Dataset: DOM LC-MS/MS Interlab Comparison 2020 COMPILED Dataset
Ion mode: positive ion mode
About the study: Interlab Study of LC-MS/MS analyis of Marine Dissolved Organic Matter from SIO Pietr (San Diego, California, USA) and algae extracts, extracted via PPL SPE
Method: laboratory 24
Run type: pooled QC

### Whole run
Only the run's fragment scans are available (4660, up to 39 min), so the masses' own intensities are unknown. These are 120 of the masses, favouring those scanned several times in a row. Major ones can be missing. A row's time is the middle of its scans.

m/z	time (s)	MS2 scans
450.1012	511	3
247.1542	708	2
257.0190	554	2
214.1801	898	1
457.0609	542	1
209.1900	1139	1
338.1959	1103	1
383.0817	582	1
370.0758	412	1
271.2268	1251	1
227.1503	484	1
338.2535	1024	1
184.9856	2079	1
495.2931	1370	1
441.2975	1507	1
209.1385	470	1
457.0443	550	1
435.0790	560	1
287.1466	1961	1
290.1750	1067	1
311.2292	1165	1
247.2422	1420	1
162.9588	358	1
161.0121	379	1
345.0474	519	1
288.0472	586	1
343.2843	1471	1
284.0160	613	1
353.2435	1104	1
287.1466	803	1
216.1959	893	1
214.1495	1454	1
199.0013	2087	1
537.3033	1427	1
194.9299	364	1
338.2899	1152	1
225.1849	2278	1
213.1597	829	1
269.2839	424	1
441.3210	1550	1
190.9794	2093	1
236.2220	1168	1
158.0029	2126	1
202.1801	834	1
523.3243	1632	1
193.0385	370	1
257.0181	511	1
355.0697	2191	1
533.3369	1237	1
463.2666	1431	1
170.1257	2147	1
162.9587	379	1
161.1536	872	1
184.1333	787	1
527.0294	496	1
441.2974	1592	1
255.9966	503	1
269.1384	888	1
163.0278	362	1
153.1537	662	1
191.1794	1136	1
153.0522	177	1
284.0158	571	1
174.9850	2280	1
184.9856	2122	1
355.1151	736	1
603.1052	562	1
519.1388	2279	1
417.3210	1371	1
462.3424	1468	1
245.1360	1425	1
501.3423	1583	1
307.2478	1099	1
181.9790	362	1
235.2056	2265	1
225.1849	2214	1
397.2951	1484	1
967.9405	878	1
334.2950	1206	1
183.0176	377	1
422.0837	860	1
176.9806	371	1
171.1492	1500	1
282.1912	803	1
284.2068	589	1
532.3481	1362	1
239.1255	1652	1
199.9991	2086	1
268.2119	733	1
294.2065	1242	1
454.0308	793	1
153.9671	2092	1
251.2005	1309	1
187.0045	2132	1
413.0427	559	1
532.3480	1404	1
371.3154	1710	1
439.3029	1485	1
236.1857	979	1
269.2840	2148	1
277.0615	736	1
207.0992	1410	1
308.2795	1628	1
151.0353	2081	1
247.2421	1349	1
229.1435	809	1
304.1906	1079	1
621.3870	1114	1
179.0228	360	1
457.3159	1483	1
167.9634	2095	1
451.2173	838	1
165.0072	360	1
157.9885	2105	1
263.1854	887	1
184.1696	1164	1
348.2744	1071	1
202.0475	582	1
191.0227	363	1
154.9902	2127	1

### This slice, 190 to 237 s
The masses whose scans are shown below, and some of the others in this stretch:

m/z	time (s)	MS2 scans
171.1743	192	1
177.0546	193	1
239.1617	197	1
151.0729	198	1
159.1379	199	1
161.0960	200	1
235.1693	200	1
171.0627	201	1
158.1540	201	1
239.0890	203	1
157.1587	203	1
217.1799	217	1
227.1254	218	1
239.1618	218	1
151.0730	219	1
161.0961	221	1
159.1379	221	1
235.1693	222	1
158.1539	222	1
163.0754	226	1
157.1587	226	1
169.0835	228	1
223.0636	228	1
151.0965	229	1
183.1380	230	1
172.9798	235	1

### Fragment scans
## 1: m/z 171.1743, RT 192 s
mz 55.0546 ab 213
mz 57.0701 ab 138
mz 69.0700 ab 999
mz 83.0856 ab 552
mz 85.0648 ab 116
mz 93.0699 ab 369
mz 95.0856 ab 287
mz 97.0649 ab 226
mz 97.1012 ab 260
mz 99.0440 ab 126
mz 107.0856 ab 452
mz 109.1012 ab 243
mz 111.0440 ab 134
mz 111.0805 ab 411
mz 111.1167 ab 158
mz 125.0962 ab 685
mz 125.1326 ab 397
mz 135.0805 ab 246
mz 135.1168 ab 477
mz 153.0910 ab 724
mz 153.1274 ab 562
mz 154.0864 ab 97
Likely formula C11H22O ([M+H]+, ion C11H23O+).

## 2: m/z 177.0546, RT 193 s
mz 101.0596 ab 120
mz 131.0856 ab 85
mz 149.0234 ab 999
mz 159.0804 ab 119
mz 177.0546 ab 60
[M+H-H2O]+ of C10H10O4; a weak lead is Monoethyl phthalate, CCOC(=O)c1ccccc1C(=O)O or something close to it. Estimated probability 0.58.
Assigned peaks:
- 149.0234: C8H5O3+ (loss of C2H4)
- 177.0546: precursor
Chance of each structure for C10H10O4 [M+H-H2O]+:
- Monoethyl phthalate, CCOC(=O)c1ccccc1C(=O)O: 0.26
- not listed: 0.74

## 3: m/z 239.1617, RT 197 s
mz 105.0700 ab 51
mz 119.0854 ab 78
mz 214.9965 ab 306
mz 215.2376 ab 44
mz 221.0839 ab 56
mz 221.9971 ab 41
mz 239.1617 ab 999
Ion formula probably C12H24NaO3+. This ion alone may not settle the call.

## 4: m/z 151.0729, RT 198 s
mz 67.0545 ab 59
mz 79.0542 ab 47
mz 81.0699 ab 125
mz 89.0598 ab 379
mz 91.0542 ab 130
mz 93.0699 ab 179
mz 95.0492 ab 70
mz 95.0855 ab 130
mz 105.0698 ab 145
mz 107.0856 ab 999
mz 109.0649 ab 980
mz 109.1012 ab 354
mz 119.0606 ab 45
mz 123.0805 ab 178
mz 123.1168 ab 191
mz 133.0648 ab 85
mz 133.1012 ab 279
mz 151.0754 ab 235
Likely formula C9H10O2 ([M+H]+, ion C9H11O2+). Estimated probability 0.78.
Assigned peaks:
- 67.0545: C5H7+ (loss of C4H4O2)
- 79.0542: C6H7+ (loss of C3H4O2)
- 81.0699: C6H9+ (loss of C3H2O2)
- 91.0542: C7H7+ (loss of C2H4O2)
- 93.0699: C7H9+ (loss of C2H2O2)
- 95.0492: C6H7O+ (loss of C3H4O)
- 95.0855: C7H11+ (loss of C2O2)
- 105.0698: C8H9+ (loss of CH2O2)
- 107.0856: C8H11+ (loss of CO2)
- 109.0649: C7H9O+ (loss of C2H2O)
- 123.0805: C8H11O+ (loss of CO)
- 133.0648: C9H9O+ (loss of H2O)
- 151.0754: precursor

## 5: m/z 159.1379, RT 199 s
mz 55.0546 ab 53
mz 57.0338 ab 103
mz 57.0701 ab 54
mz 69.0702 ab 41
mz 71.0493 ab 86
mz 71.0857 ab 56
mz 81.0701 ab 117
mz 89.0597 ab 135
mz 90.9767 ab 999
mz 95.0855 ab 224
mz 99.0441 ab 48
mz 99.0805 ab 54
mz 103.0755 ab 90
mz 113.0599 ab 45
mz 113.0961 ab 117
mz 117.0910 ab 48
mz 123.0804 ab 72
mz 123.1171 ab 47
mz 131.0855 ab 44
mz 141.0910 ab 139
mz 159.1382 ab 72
Likely formula C9H18O2 ([M+H]+, ion C9H19O2+).

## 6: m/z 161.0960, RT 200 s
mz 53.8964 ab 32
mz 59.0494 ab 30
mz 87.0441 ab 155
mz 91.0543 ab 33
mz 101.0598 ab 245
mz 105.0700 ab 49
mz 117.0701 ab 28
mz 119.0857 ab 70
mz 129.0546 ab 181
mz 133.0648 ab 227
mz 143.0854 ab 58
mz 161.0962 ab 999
Composition C11H13O+; not identified further.

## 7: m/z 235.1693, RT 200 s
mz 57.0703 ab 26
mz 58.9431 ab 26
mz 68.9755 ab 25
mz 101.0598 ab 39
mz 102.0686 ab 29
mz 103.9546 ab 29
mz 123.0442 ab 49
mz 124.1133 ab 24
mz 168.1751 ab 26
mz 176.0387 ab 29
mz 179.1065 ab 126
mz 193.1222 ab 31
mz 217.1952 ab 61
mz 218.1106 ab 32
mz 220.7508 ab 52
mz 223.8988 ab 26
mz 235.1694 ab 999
Likely formula C15H22O2 ([M+H]+, ion C15H23O2+).

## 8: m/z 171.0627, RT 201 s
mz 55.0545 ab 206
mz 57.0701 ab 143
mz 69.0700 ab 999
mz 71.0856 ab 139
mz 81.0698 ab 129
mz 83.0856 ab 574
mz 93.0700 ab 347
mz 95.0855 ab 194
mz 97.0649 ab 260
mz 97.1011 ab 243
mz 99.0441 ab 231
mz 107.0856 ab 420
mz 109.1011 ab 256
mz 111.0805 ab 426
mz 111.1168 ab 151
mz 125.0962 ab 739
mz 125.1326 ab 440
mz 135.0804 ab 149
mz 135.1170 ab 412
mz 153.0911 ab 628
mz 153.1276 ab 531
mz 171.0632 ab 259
Likely formula C6H12O4 ([M+Na]+, ion C6H12NaO4+).

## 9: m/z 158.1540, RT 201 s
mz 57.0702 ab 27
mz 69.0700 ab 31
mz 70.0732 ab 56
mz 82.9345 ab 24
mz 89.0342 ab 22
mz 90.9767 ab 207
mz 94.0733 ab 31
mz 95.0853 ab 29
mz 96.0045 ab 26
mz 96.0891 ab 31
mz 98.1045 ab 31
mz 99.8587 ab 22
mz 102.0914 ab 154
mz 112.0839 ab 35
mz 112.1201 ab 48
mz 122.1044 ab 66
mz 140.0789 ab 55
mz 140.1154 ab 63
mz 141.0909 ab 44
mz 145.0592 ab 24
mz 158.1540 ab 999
Ion formula probably C9H20NO+.

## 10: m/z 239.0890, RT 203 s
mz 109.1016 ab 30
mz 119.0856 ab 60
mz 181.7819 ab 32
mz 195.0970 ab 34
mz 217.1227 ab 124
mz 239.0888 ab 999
Ion formula probably C10H16NaO5+. This ion alone may not settle the call.

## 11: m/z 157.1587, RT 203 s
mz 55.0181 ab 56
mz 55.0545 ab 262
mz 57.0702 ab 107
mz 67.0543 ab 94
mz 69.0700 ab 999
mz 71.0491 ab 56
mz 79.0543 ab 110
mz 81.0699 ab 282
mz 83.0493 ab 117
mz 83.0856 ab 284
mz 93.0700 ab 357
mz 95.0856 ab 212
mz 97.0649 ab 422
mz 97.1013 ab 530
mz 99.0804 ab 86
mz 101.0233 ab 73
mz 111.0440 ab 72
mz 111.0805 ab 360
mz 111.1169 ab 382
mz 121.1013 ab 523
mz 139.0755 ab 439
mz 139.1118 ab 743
Likely formula C10H20O ([M+H]+, ion C10H21O+).

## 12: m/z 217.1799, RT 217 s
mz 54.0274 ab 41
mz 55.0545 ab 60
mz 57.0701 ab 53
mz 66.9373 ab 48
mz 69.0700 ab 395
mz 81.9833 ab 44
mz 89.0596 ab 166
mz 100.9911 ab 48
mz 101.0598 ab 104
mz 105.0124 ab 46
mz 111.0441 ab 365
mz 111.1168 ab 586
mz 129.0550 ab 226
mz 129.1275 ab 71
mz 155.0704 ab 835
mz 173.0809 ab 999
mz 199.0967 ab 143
Likely formula C12H24O3 ([M+H]+, ion C12H25O3+).

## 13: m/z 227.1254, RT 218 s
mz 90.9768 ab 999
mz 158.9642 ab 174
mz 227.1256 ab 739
Composition C10H20NaO4+; not identified further. This ion alone may not settle the call. Much of the strong signal is not assigned to this ion.

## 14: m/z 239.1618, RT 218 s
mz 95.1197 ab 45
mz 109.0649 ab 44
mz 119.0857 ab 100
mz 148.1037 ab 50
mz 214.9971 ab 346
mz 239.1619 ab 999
Ion formula probably C12H24NaO3+. This ion alone may not settle the call.

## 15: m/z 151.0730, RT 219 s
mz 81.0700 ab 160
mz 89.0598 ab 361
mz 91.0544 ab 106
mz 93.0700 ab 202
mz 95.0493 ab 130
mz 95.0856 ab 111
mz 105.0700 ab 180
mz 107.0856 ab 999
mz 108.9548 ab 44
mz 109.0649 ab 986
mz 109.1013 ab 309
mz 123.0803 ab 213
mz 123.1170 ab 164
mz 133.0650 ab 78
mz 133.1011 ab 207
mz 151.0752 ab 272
Likely formula C9H10O2 ([M+H]+, ion C9H11O2+). Estimated probability 0.78.
Assigned peaks:
- 81.0700: C6H9+ (loss of C3H2O2)
- 91.0544: C7H7+ (loss of C2H4O2)
- 93.0700: C7H9+ (loss of C2H2O2)
- 95.0493: C6H7O+ (loss of C3H4O)
- 95.0856: C7H11+ (loss of C2O2)
- 105.0700: C8H9+ (loss of CH2O2)
- 107.0856: C8H11+ (loss of CO2)
- 109.0649: C7H9O+ (loss of C2H2O)
- 123.0803: C8H11O+ (loss of CO)
- 133.0650: C9H9O+ (loss of H2O)
- 151.0752: precursor

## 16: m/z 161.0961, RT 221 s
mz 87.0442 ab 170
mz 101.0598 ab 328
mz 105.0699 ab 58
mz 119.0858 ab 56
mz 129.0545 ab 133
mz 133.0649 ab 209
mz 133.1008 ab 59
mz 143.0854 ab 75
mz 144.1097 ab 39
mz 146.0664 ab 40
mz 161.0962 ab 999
Ion formula probably C11H13O+. Possibly formed in the source.

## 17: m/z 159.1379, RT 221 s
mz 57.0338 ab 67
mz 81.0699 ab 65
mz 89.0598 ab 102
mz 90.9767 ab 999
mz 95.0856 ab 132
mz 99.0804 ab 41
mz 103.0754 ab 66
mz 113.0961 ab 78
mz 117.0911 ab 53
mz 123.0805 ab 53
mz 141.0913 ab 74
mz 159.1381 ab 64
Likely formula C9H18O2 ([M+H]+, ion C9H19O2+). Much of the strong signal is not assigned to this ion.

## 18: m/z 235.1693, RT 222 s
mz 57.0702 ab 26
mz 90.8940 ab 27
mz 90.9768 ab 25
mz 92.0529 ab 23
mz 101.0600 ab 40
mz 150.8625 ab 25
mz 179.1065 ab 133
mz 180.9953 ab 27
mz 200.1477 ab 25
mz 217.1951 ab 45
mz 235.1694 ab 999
Ion formula probably C15H23O2+. A better scan would help confirm this. Estimated probability 0.86.
Assigned peaks:
- 57.0702: C4H9+
- 101.0600: C5H9O2+
- 179.1065: C11H15O2+ (loss of C4H8)
- 235.1694: precursor
Chance of each structure for C15H22O2 [M+H]+:
- 3,5-Di-tert-butylsalicylaldehyde, CC(C)(C)c1cc(C=O)c(O)c(C(C)(C)C)c1: 0.11
- 3,5-Ditert-butyl-4-hydroxybenzaldehyde, CC(C)(C)c1cc(C=O)cc(C(C)(C)C)c1O: 0.05
- not listed: 0.84

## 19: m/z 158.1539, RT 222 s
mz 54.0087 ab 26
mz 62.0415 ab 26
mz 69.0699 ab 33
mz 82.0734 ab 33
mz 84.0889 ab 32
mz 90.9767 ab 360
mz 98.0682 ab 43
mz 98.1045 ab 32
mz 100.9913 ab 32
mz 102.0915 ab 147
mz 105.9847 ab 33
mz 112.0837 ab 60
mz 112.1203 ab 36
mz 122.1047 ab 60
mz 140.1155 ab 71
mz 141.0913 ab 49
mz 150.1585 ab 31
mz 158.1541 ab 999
Ion formula probably C9H20NO+. A better scan would help confirm this.

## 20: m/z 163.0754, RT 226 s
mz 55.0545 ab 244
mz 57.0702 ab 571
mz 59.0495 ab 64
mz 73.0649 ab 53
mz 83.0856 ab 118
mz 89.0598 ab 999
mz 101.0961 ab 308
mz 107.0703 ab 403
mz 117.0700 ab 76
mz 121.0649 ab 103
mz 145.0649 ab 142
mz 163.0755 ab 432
Composition C10H11O2+; not identified further.

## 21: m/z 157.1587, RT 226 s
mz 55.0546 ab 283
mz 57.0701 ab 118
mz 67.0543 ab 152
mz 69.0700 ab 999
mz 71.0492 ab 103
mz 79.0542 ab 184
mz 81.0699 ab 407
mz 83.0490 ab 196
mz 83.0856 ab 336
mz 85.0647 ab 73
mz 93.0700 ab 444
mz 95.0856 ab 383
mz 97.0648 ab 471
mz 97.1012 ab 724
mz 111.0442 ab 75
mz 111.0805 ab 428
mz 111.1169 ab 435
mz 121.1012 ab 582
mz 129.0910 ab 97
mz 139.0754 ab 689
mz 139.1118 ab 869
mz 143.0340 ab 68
Likely formula C10H20O ([M+H]+, ion C10H21O+). Estimated probability 0.97.
Assigned peaks:
- 55.0546: C4H7+
- 57.0701: C4H9+
- 67.0543: C5H7+
- 69.0700: C5H9+ (loss of C5H12O)
- 71.0492: C4H7O+ (loss of C6H14)
- 81.0699: C6H9+
- 83.0856: C6H11+ (loss of C4H10O)
- 85.0647: C5H9O+ (loss of C5H12)
- 95.0856: C7H11+
- 97.1012: C7H13+ (loss of C3H8O)
- 111.1169: C8H15+ (loss of C2H6O)
Chance of each structure for C10H20O [M+H]+:
- Menthol(-), CC1CCC(C(C)C)C(O)C1: 0.08
- Dihydromyrcenol, C=CC(C)CCCC(C)(C)O: 0.06
- Rhodinol, C=C(C)CCCC(C)CCO: 0.04
- not listed: 0.82

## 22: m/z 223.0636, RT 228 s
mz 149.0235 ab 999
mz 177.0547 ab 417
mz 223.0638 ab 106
Reads as calcium adduct ion (CaC10H15O3+). Estimated probability 0.57.

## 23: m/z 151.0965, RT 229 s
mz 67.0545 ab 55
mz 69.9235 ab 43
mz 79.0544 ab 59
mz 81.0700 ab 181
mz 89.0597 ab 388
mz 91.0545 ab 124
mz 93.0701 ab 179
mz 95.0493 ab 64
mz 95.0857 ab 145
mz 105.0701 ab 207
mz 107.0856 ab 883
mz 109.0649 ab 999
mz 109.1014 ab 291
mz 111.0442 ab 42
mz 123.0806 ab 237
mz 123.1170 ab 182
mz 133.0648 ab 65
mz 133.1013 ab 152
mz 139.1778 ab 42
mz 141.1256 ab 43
Likely formula C6H14O4 ([M+H]+, ion C6H15O4+). Much of the strong signal is not assigned to this ion.

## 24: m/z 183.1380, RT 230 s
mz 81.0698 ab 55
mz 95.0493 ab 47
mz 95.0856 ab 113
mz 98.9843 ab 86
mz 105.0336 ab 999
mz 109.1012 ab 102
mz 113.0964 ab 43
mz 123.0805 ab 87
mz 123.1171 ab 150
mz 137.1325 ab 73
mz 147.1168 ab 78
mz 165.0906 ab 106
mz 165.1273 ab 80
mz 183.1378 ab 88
Likely formula C11H18O2 ([M+H]+, ion C11H19O2+). Much of the strong signal is not assigned to this ion.

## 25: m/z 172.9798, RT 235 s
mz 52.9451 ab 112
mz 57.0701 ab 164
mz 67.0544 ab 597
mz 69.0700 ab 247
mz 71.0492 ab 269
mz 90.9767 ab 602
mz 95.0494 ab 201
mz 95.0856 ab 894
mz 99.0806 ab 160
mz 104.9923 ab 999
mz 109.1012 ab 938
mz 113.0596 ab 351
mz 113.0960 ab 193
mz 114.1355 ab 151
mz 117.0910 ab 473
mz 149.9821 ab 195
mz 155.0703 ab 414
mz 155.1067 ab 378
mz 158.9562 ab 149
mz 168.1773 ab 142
No formula scored well. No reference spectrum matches.

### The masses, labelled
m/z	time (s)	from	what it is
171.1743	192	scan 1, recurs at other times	probably C11H22O [M+H]+ (perhaps background, or a peak's tail)
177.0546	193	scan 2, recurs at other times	tentatively Monoethyl phthalate or an isomer, C10H10O4 [M+H-H2O]+, usually a lab contaminant (perhaps background, or a peak's tail)
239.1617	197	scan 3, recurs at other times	tentatively C12H24NaO3+ (perhaps background, or a peak's tail)
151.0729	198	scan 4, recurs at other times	probably C9H10O2 [M+H]+ (perhaps background, or a peak's tail)
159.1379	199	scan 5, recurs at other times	probably C9H18O2 [M+H]+ (perhaps background, or a peak's tail)
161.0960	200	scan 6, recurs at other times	probably C11H13O+ (perhaps background, or a peak's tail)
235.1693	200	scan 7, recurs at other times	probably C15H22O2 [M+H]+ (perhaps background, or a peak's tail)
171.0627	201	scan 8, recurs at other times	probably C6H12O4 [M+Na]+ (perhaps background, or a peak's tail)
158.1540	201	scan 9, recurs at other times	tentatively C9H20NO+ (perhaps background, or a peak's tail)
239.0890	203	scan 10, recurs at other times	tentatively C10H16NaO5+ (perhaps background, or a peak's tail)
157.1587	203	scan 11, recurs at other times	probably C10H20O [M+H]+ (perhaps background, or a peak's tail)
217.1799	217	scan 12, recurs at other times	probably C12H24O3 [M+H]+ (perhaps background, or a peak's tail)
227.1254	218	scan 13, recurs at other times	probably C10H20NaO4+ (the spectrum may be mixed) (perhaps background, or a peak's tail)
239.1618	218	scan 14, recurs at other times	tentatively C12H24NaO3+ (perhaps background, or a peak's tail)
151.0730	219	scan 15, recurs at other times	probably C9H10O2 [M+H]+ (perhaps background, or a peak's tail)
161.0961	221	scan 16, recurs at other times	tentatively C11H13O+ (perhaps background, or a peak's tail)
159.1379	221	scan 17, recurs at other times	probably C9H18O2 [M+H]+ (the spectrum may be mixed) (perhaps background, or a peak's tail)
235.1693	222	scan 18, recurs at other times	tentatively C15H23O2+ (perhaps background, or a peak's tail)
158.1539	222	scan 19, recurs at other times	tentatively C9H20NO+ (perhaps background, or a peak's tail)
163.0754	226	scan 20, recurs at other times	probably C10H11O2+ (perhaps background, or a peak's tail)
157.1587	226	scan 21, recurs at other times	probably C10H20O [M+H]+ (perhaps background, or a peak's tail)
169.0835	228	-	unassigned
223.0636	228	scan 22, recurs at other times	probably a calcium adduct ion (perhaps background, or a peak's tail)
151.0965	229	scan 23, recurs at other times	probably C6H14O4 [M+H]+ (the spectrum may be mixed) (perhaps background, or a peak's tail)
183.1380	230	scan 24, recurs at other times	probably C11H18O2 [M+H]+ (the spectrum may be mixed) (perhaps background, or a peak's tail)
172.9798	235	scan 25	unassigned